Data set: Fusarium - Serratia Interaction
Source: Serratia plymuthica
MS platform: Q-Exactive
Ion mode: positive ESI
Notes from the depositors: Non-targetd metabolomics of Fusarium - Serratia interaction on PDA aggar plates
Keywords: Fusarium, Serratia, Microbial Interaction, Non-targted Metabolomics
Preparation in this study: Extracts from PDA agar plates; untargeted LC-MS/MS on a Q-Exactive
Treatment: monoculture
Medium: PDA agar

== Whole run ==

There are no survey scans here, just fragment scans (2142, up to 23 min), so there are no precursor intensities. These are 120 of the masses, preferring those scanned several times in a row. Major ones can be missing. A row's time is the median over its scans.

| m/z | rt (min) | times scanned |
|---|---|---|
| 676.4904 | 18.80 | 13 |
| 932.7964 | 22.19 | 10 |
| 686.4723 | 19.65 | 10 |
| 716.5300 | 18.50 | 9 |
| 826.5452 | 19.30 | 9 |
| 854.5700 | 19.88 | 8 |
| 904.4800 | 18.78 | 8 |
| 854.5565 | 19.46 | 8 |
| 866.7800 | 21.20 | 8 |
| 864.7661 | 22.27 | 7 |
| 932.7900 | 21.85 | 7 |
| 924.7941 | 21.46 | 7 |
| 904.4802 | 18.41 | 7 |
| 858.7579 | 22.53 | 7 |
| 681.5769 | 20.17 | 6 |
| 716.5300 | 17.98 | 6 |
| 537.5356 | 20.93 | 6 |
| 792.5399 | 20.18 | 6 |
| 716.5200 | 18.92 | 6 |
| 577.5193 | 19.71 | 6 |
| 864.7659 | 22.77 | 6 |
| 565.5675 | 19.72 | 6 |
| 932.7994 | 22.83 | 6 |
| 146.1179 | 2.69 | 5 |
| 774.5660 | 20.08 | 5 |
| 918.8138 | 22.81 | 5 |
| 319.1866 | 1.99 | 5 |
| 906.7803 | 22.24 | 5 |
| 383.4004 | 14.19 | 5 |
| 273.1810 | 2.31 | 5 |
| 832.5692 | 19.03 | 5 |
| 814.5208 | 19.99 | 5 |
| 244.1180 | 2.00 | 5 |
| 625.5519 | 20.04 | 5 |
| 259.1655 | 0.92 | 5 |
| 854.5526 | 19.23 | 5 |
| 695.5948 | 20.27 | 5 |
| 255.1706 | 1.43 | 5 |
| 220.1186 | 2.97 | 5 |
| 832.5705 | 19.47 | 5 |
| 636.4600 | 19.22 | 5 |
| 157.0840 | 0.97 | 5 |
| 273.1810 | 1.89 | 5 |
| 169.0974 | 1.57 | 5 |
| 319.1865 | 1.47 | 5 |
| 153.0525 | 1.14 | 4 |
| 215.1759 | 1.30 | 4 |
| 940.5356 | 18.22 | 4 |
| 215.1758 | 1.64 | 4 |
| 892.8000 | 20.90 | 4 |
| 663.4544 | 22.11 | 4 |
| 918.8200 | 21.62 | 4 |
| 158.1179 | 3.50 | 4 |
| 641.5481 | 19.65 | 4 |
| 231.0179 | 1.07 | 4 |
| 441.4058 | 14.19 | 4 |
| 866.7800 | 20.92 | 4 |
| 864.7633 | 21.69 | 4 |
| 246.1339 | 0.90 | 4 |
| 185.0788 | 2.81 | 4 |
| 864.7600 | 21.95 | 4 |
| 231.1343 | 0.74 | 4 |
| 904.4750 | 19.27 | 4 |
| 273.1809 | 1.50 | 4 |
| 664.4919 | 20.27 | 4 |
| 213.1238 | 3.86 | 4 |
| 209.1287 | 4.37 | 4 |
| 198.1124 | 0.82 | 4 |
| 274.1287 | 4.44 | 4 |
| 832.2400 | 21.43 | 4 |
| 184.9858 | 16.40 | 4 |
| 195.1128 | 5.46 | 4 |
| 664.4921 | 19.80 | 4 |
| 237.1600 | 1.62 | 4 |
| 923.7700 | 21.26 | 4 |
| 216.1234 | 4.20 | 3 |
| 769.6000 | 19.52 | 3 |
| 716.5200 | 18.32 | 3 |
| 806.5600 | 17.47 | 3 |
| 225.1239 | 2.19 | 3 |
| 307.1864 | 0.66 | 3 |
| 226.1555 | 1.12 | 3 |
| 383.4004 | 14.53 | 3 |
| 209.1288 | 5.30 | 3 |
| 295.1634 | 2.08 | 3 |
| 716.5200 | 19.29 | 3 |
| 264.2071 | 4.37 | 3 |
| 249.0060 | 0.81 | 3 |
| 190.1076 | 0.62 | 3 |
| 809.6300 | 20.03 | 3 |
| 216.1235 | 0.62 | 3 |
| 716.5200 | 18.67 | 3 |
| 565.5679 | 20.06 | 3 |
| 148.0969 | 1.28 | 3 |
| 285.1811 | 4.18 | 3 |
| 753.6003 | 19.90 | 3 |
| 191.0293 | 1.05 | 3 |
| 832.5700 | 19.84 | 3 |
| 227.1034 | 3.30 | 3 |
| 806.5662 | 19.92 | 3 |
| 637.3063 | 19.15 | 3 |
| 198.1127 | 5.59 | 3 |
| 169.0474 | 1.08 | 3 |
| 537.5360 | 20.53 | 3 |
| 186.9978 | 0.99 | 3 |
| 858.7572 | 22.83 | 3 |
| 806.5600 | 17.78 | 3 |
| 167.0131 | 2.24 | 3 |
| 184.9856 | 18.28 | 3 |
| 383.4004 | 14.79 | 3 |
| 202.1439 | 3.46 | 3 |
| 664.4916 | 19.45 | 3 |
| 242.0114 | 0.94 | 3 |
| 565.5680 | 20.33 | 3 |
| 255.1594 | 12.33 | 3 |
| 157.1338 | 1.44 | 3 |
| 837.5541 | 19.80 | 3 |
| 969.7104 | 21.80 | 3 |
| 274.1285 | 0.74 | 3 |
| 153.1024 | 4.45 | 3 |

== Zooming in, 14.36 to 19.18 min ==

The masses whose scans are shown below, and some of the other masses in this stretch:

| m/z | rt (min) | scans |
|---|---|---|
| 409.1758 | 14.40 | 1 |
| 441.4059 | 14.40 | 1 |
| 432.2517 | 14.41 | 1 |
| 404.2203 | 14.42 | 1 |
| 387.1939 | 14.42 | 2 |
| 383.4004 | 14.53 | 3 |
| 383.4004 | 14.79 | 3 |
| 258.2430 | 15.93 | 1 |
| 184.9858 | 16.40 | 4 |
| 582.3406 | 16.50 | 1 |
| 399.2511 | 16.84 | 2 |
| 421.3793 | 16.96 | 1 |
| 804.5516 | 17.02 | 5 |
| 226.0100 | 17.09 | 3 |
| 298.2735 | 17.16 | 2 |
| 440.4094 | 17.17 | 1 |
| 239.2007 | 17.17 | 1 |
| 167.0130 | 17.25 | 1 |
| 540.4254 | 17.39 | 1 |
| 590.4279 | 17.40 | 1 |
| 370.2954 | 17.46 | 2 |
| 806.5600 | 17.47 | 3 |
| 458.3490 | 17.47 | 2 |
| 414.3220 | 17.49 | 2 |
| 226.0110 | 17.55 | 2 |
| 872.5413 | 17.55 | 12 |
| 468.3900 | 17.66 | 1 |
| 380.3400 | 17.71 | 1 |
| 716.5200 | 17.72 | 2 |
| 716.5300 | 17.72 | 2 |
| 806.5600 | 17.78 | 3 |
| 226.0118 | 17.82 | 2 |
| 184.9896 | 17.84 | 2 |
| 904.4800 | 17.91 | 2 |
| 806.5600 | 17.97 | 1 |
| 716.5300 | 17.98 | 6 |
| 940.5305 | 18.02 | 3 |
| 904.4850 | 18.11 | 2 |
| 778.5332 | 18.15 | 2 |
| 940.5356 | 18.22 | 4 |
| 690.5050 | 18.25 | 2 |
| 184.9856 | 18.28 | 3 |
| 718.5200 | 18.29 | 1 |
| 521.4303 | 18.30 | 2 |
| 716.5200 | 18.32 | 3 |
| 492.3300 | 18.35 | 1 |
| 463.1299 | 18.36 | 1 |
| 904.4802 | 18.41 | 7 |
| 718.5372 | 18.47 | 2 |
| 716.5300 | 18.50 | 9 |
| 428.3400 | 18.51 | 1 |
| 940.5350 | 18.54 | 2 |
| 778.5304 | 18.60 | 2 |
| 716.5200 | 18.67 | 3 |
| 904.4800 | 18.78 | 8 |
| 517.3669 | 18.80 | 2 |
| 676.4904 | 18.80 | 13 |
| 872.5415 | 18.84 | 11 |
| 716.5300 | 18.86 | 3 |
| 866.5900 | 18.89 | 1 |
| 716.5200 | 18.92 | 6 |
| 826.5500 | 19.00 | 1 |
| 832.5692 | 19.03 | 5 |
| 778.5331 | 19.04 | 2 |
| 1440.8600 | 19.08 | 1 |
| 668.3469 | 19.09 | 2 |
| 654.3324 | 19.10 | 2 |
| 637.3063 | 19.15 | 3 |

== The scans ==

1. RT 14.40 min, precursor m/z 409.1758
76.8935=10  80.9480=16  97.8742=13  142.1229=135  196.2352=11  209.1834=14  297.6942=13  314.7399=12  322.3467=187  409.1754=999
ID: Best ion formula, uncertain: C21H26N2NaO5+. This ion alone may not settle the call.

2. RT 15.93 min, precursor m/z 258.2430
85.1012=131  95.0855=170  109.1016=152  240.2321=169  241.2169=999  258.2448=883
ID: [M+H]+ of C15H31NO2; probably NAE 13:0, CCCCCCCCCCCCC(=O)NCCO or a near isomer.
Peaks: 85.1012 = C6H13+; 95.0855 = C7H11+; 109.1016 = C8H13+; 240.2321 = C15H30NO+ (H2O lost); 241.2169 = C15H29O2+ (NH3 lost); 258.2448 = precursor

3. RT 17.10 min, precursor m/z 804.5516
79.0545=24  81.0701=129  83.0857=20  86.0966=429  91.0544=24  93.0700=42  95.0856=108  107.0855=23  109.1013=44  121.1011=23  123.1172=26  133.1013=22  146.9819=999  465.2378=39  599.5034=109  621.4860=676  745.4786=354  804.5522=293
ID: A weak lead: PC 36:4, C44H80NO8P, [M+Na]+.
Peaks: 81.0701 = C6H9+; 86.0966 = C5H12N+; 93.0700 = C7H9+; 95.0856 = C7H11+; 109.1013 = C8H13+; 146.9819 = C2H5NaO4P+; 745.4786 = C41H71NaO8P+ (C3H9N lost); 804.5522 = precursor

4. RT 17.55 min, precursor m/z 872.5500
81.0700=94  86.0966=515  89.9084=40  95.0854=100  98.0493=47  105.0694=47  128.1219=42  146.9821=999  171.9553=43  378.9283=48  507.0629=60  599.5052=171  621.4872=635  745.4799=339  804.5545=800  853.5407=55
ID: Low-mass fragments fit 95.0854 C7H11+, 86.0966 C5H12N+, 81.0700 C6H9+. Commonly read as 86.0966 (leucine or isoleucine immonium), though other structures fit.

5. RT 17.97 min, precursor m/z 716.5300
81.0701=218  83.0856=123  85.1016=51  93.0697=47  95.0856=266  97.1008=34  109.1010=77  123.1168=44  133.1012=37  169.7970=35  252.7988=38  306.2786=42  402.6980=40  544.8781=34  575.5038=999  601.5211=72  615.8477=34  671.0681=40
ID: Candidate ion formulas, none certain: C39H74NO10+ 0.59. If C39H74NO10+: assigned product ions: 575.5038 C37H67O4+, 306.2786 C20H36NO+, 123.1168 C9H15+, 109.1010 C8H13+, 95.0856 C7H11+, 93.0697 C7H9+, 85.1016 C6H13+, 83.0856 C6H11+, 81.0701 C6H9+.

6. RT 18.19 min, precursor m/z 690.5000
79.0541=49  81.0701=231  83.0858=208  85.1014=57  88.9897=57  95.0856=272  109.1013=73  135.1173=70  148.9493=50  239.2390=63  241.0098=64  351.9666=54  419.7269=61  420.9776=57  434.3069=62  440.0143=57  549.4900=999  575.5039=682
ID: Low-mass fragments fit 135.1173 C10H15+, 109.1013 C8H13+, 95.0856 C7H11+, 85.1014 C6H13+, 83.0858 C6H11+, 81.0701 C6H9+.

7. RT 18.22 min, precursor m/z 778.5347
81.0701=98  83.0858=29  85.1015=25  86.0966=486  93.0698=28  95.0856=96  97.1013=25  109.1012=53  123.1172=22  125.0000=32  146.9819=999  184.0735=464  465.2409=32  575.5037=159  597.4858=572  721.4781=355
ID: Low-mass fragments fit 109.1012 C8H13+, 95.0856 C7H11+, 86.0966 C5H12N+, 81.0701 C6H9+.

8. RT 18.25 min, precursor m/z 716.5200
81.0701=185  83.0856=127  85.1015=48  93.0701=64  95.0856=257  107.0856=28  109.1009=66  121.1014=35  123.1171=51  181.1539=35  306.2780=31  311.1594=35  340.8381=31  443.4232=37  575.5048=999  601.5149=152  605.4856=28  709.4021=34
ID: Fragments are those of a phosphatidylethanolamine. Mass fits PE 34:2, C39H74NO8P, as [M+H]+.
Peaks: 81.0701 = C6H9+; 83.0856 = C6H11+; 85.1015 = C6H13+; 93.0701 = C7H9+; 95.0856 = C7H11+; 109.1009 = C8H13+; 123.1171 = C9H15+; 575.5048 = C37H67O4+

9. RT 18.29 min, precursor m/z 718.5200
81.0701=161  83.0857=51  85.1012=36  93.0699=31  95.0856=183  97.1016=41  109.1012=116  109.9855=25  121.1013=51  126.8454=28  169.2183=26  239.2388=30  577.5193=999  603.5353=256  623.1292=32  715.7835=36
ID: Best ion formula, uncertain: C39H75NO8P+. What was isolated is the M+2 isotope of that ion.

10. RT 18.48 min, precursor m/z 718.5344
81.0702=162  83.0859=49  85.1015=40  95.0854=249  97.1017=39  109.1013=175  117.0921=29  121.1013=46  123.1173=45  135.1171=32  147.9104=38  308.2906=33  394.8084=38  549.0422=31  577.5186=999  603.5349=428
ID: phosphatidylethanolamine; PE 34:1; C39H76NO8P; [M+H]+.
Peaks: 81.0702 = C6H9+; 83.0859 = C6H11+; 95.0854 = C7H11+; 109.1013 = C8H13+; 121.1013 = C9H13+; 123.1173 = C9H15+; 577.5186 = C37H69O4+

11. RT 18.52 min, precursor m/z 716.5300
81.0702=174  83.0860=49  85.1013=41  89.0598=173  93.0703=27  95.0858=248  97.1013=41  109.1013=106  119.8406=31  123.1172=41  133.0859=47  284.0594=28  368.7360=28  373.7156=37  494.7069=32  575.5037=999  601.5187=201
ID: Low-mass fragments fit 109.1013 C8H13+, 95.0858 C7H11+, 89.0598 C4H9O2+, 81.0702 C6H9+. Commonly read as 89.0598 (polyethylene glycol unit), though other structures fit.

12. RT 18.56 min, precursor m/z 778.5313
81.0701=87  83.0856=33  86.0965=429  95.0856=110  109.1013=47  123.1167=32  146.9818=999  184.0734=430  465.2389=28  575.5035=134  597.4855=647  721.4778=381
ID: Low-mass fragments fit 95.0856 C7H11+, 86.0965 C5H12N+, 81.0701 C6H9+.

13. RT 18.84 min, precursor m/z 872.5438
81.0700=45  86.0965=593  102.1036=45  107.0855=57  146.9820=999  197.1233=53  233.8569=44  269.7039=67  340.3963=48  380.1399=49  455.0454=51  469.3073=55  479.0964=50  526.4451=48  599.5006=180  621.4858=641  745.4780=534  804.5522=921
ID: Low-mass fragments fit 107.0855 C8H11+, 86.0965 C5H12N+. Commonly read as 86.0965 (leucine or isoleucine immonium), though other structures fit.

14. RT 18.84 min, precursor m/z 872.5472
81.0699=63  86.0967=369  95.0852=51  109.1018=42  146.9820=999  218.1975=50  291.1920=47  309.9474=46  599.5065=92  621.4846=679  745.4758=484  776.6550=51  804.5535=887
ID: Low-mass fragments fit 95.0852 C7H11+, 86.0967 C5H12N+, 81.0699 C6H9+. Commonly read as 86.0967 (leucine or isoleucine immonium), though other structures fit.

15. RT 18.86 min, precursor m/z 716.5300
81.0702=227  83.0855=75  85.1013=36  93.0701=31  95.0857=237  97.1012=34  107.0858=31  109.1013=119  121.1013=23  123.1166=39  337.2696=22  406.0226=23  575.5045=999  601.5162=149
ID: Low-mass fragments fit 109.1013 C8H13+, 95.0857 C7H11+, 83.0855 C6H11+, 81.0702 C6H9+.

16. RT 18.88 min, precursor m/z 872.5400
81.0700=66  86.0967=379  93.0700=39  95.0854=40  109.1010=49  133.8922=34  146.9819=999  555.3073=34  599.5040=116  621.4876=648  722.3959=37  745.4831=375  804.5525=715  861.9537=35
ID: Low-mass fragments fit 86.0967 C5H12N+, 81.0700 C6H9+. Commonly read as 86.0967 (leucine or isoleucine immonium), though other structures fit.

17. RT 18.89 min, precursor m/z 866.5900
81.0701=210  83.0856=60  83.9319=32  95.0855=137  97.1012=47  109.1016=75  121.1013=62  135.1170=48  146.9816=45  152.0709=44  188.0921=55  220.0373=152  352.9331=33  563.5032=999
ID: Low-mass fragments fit 121.1013 C9H13+, 109.1016 C8H13+, 95.0855 C7H11+, 83.0856 C6H11+, 81.0701 C6H9+.

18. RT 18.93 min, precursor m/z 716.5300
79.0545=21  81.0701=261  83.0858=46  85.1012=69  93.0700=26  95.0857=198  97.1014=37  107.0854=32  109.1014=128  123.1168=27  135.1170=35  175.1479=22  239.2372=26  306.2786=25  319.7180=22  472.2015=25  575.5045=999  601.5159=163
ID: Low-mass fragments fit 109.1014 C8H13+, 95.0857 C7H11+, 85.1012 C6H13+, 81.0701 C6H9+.

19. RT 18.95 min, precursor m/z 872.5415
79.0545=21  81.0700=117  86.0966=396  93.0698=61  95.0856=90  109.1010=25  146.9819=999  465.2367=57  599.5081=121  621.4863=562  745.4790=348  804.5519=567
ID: Low-mass fragments fit 95.0856 C7H11+, 93.0698 C7H9+, 86.0966 C5H12N+, 81.0700 C6H9+. Commonly read as 86.0966 (leucine or isoleucine immonium), though other structures fit.

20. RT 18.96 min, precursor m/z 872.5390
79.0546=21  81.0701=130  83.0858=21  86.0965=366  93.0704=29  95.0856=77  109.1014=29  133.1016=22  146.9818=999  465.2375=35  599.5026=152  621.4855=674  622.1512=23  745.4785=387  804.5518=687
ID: Low-mass fragments fit 95.0856 C7H11+, 86.0965 C5H12N+, 81.0701 C6H9+. Commonly read as 86.0965 (leucine or isoleucine immonium), though other structures fit.

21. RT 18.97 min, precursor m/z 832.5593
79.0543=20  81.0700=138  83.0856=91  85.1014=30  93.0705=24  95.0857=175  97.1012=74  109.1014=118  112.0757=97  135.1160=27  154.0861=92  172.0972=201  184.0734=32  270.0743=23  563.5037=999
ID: Low-mass fragments fit 109.1014 C8H13+, 97.1012 C7H13+, 95.0857 C7H11+, 83.0856 C6H11+, 81.0700 C6H9+.

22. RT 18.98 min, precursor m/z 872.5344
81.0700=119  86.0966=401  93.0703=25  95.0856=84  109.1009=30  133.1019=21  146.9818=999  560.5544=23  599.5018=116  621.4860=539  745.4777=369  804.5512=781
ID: Low-mass fragments fit 95.0856 C7H11+, 86.0966 C5H12N+, 81.0700 C6H9+. Commonly read as 86.0966 (leucine or isoleucine immonium), though other structures fit.

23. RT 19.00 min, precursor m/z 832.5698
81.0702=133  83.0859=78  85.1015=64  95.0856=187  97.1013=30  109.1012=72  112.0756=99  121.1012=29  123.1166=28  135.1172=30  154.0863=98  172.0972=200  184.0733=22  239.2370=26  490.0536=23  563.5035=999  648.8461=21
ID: Best ion formula, uncertain: C44H83NO11P+.
Peaks: 81.0702 = C6H9+; 83.0859 = C6H11+; 85.1015 = C6H13+; 95.0856 = C7H11+; 109.1012 = C8H13+; 112.0756 = C6H10NO+; 154.0863 = C8H12NO2+; 172.0972 = C8H14NO3+; 563.5035 = C36H67O4+

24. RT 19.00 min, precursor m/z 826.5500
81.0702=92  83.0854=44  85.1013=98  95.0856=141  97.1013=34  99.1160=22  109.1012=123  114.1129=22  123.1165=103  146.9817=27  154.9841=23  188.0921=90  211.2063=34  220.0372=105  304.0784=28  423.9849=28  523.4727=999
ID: [M+NH4]+ of C41H77O13P; a weak lead is CCCCCCCCCCCCCC(=O)OCC(COP(=O)(O)OCC(COC(=O)CCO)OC(=O)CCC)OC(=O)CCCCCCCCCCCCC or something close to it.
Peaks: 81.0702 = C6H9+; 83.0854 = C6H11+; 85.1013 = C6H13+; 95.0856 = C7H11+; 109.1012 = C8H13+; 123.1165 = C9H15+; 188.0921 = C8H14NO4+; 220.0372 = C7H11NO5P+; 523.4727 = C33H63O4+

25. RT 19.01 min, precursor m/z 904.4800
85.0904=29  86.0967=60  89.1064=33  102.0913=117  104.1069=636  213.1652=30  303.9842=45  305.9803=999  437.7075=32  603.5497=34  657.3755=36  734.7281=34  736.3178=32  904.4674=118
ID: Low-mass fragments fit 104.1069 C5H14NO+, 86.0967 C5H12N+. Commonly read as 104.1069 (choline), though other structures fit.

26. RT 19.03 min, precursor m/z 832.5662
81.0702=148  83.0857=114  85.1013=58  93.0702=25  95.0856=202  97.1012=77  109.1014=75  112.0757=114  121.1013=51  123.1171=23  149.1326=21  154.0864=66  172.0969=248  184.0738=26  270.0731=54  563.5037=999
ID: Best ion formula, uncertain: C44H83NO11P+.
Peaks: 81.0702 = C6H9+; 83.0857 = C6H11+; 85.1013 = C6H13+; 95.0856 = C7H11+; 97.1012 = C7H13+; 109.1014 = C8H13+; 112.0757 = C6H10NO+; 121.1013 = C9H13+; 154.0864 = C8H12NO2+; 172.0969 = C8H14NO3+; 270.0731 = C8H17NO7P+; 563.5037 = C36H67O4+

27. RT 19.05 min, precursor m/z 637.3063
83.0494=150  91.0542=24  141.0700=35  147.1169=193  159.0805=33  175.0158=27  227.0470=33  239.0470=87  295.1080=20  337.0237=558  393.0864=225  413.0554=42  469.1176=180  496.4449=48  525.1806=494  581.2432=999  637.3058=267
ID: Tentatively CC(C)(C)c1ccc(OP2(=O)OCC3(CO2)COP(=O)(Oc2ccc(C(C)(C)C)cc2C(C)(C)C)OC3)c(C(C)(C)C)c1 (C33H50O8P2, [M+H]+). Class: Organic phosphoric acids and derivatives.
Peaks: 83.0494 = C5H7O+; 147.1169 = C11H15+; 239.0470 = C11H12O4P+; 337.0237 = C11H15O8P2+; 393.0864 = C15H23O8P2+; 413.0554 = C17H19O8P2+; 469.1176 = C21H27O8P2+; 525.1806 = C25H35O8P2+; 581.2432 = C29H43O8P2+ (C4H8 lost); 637.3058 = precursor
Candidates for C33H50O8P2 [M+H]+, with the chance of each: 0.65 CC(C)(C)c1ccc(OP2(=O)OCC3(CO2)COP(=O)(Oc2ccc(C(C)(C)C)cc2C(C)(C)C)OC3)c(C(C)(C)C)c1; 0.35 other

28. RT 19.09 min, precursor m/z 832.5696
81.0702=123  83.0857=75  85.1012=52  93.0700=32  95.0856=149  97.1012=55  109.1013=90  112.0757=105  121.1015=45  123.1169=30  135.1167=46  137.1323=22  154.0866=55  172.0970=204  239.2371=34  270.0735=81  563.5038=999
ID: Best ion formula, uncertain: C44H83NO11P+.
Peaks: 81.0702 = C6H9+; 83.0857 = C6H11+; 85.1012 = C6H13+; 95.0856 = C7H11+; 97.1012 = C7H13+; 109.1013 = C8H13+; 112.0757 = C6H10NO+; 121.1015 = C9H13+; 135.1167 = C10H15+; 154.0866 = C8H12NO2+; 172.0970 = C8H14NO3+; 270.0735 = C8H17NO7P+; 563.5038 = C36H67O4+

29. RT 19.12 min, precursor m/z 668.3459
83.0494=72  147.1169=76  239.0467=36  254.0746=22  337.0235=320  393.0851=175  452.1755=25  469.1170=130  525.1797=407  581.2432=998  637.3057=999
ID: Neutral losses: CH5N to 637.3057. Low-mass fragments fit 147.1169 C11H15+.

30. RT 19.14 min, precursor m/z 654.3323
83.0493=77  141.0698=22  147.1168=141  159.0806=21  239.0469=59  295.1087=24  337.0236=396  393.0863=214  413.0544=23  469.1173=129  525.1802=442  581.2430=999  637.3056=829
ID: Elutes with scan 27, and the two masses fit one molecule, C33H50O8P2, as [M+H]+ there and [M+NH4]+ here. Tentatively CC(C)(C)c1ccc(OP2(=O)OCC3(CO2)COP(=O)(Oc2ccc(C(C)(C)C)cc2C(C)(C)C)OC3)c(C(C)(C)C)c1 (C33H50O8P2, [M+NH4]+). Class: Organic phosphoric acids and derivatives.
Peaks: 83.0493 = C5H7O+; 147.1168 = C11H15+; 239.0469 = C11H12O4P+; 337.0236 = C11H15O8P2+; 393.0863 = C15H23O8P2+; 469.1173 = C21H27O8P2+; 525.1802 = C25H35O8P2+; 581.2430 = C29H43O8P2+ (C4H11N lost); 637.3056 = C33H51O8P2+ (NH3 lost)
Candidates for C33H50O8P2 [M+NH4]+, with the chance of each: 0.66 CC(C)(C)c1ccc(OP2(=O)OCC3(CO2)COP(=O)(Oc2ccc(C(C)(C)C)cc2C(C)(C)C)OC3)c(C(C)(C)C)c1; 0.34 other

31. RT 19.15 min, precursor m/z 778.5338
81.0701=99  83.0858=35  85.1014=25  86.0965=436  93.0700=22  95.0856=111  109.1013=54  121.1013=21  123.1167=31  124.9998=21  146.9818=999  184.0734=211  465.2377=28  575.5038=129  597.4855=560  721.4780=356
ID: Best ion formula, uncertain: C42H78NNaO8P+.
Peaks: 81.0701 = C6H9+; 86.0965 = C5H12N+; 95.0856 = C7H11+; 109.1013 = C8H13+; 146.9818 = C2H5NaO4P+; 721.4780 = C39H71NaO8P+ (C3H7N lost)

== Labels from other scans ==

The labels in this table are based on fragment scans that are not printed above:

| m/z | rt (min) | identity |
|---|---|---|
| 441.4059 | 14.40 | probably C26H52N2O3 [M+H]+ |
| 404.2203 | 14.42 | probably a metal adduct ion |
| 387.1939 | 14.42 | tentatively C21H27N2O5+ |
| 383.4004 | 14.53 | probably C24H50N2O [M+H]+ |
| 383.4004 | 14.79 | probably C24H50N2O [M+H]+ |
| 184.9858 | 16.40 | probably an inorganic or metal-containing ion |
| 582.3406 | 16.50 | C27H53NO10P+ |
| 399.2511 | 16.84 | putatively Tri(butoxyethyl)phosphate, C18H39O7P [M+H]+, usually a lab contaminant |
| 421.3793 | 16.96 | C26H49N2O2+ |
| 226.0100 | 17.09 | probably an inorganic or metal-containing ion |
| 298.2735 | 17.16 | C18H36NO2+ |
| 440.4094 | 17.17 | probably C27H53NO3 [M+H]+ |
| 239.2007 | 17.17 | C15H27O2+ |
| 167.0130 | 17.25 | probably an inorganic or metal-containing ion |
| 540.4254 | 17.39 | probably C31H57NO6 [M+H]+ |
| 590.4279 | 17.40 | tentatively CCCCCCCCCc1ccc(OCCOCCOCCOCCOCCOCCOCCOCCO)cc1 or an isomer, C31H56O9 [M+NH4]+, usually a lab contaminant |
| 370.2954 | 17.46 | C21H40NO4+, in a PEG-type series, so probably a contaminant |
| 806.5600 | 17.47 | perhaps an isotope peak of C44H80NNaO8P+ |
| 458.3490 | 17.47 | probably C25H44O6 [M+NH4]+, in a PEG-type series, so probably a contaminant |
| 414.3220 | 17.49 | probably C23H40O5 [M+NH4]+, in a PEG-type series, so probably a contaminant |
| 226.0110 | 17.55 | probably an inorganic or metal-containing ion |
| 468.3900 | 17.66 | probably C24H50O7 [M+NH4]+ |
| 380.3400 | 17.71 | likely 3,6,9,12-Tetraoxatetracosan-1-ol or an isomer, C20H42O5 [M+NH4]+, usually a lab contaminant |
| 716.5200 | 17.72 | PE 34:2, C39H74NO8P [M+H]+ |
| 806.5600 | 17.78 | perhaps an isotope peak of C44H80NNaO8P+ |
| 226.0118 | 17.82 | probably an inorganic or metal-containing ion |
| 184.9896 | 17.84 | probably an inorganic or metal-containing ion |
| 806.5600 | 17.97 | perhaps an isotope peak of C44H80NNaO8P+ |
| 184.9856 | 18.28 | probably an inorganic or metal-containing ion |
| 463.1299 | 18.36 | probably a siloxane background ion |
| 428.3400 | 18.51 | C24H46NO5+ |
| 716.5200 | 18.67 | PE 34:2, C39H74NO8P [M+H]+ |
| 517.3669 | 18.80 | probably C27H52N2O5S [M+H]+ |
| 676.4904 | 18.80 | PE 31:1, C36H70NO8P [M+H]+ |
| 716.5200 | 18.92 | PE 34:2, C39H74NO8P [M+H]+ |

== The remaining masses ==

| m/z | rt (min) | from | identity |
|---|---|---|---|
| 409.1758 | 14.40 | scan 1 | tentatively C21H26N2NaO5+ |
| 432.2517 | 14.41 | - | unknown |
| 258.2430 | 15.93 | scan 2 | likely NAE 13:0 or an isomer, C15H31NO2 [M+H]+ |
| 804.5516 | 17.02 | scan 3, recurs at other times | tentatively PC 36:4, C44H80NO8P [M+Na]+ (perhaps background, or a peak's tail) |
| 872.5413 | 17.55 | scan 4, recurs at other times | unknown (perhaps background, or a peak's tail) |
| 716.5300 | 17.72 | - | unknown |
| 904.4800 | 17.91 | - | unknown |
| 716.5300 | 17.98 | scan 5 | unknown |
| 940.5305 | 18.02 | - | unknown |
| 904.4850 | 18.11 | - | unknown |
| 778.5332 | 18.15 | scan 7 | unknown |
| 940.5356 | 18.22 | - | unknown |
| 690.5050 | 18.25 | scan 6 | unknown |
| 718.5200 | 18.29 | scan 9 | perhaps an isotope peak of C39H75NO8P+ |
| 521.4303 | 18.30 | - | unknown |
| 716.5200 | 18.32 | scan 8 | PE 34:2, C39H74NO8P [M+H]+ |
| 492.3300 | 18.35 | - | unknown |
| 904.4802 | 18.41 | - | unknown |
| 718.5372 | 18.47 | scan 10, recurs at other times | PE 34:1, C39H76NO8P [M+H]+ (perhaps background, or a peak's tail) |
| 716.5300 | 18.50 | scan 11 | unknown |
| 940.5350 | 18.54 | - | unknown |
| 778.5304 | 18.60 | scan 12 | unknown |
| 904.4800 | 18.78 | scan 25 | unknown |
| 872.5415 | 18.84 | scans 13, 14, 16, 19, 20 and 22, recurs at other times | unknown (perhaps background, or a peak's tail) |
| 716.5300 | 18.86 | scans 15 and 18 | unknown |
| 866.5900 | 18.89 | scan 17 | unknown |
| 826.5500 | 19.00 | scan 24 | tentatively CCCCCCCCCCCCCC(=O)OCC(COP(=O)(O)OCC(COC(=O)CCO)OC(=O)CCC)OC(=O)CCCCCCCCCCCCC or an isomer, C41H77O13P [M+NH4]+ |
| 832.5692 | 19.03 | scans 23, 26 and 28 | tentatively C44H83NO11P+ |
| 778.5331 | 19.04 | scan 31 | tentatively C42H78NNaO8P+ |
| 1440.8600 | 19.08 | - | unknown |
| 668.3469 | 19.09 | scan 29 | unknown |
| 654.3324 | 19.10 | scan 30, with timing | probably [M+NH4]+ of the molecule that gives 637.3063 (C33H50O8P2), usually a lab contaminant |
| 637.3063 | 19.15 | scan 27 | tentatively CC(C)(C)c1ccc(OP2(=O)OCC3(CO2)COP(=O)(Oc2ccc(C(C)(C)C)cc2C(C)(C)C)OC3)c(C(C)(C)C)c1, C33H50O8P2 [M+H]+, usually a lab contaminant |

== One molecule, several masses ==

- At 19.15 min, 2 masses probably come from one molecule, tentatively CC(C)(C)c1ccc(OP2(=O)OCC3(CO2)COP(=O)(Oc2ccc(C(C)(C)C)cc2C(C)(C)C)OC3)c(C(C)(C)C)c1 (C33H50O8P2), usually a lab contaminant: 637.3063 [M+H]+ and 654.3324 [M+NH4]+.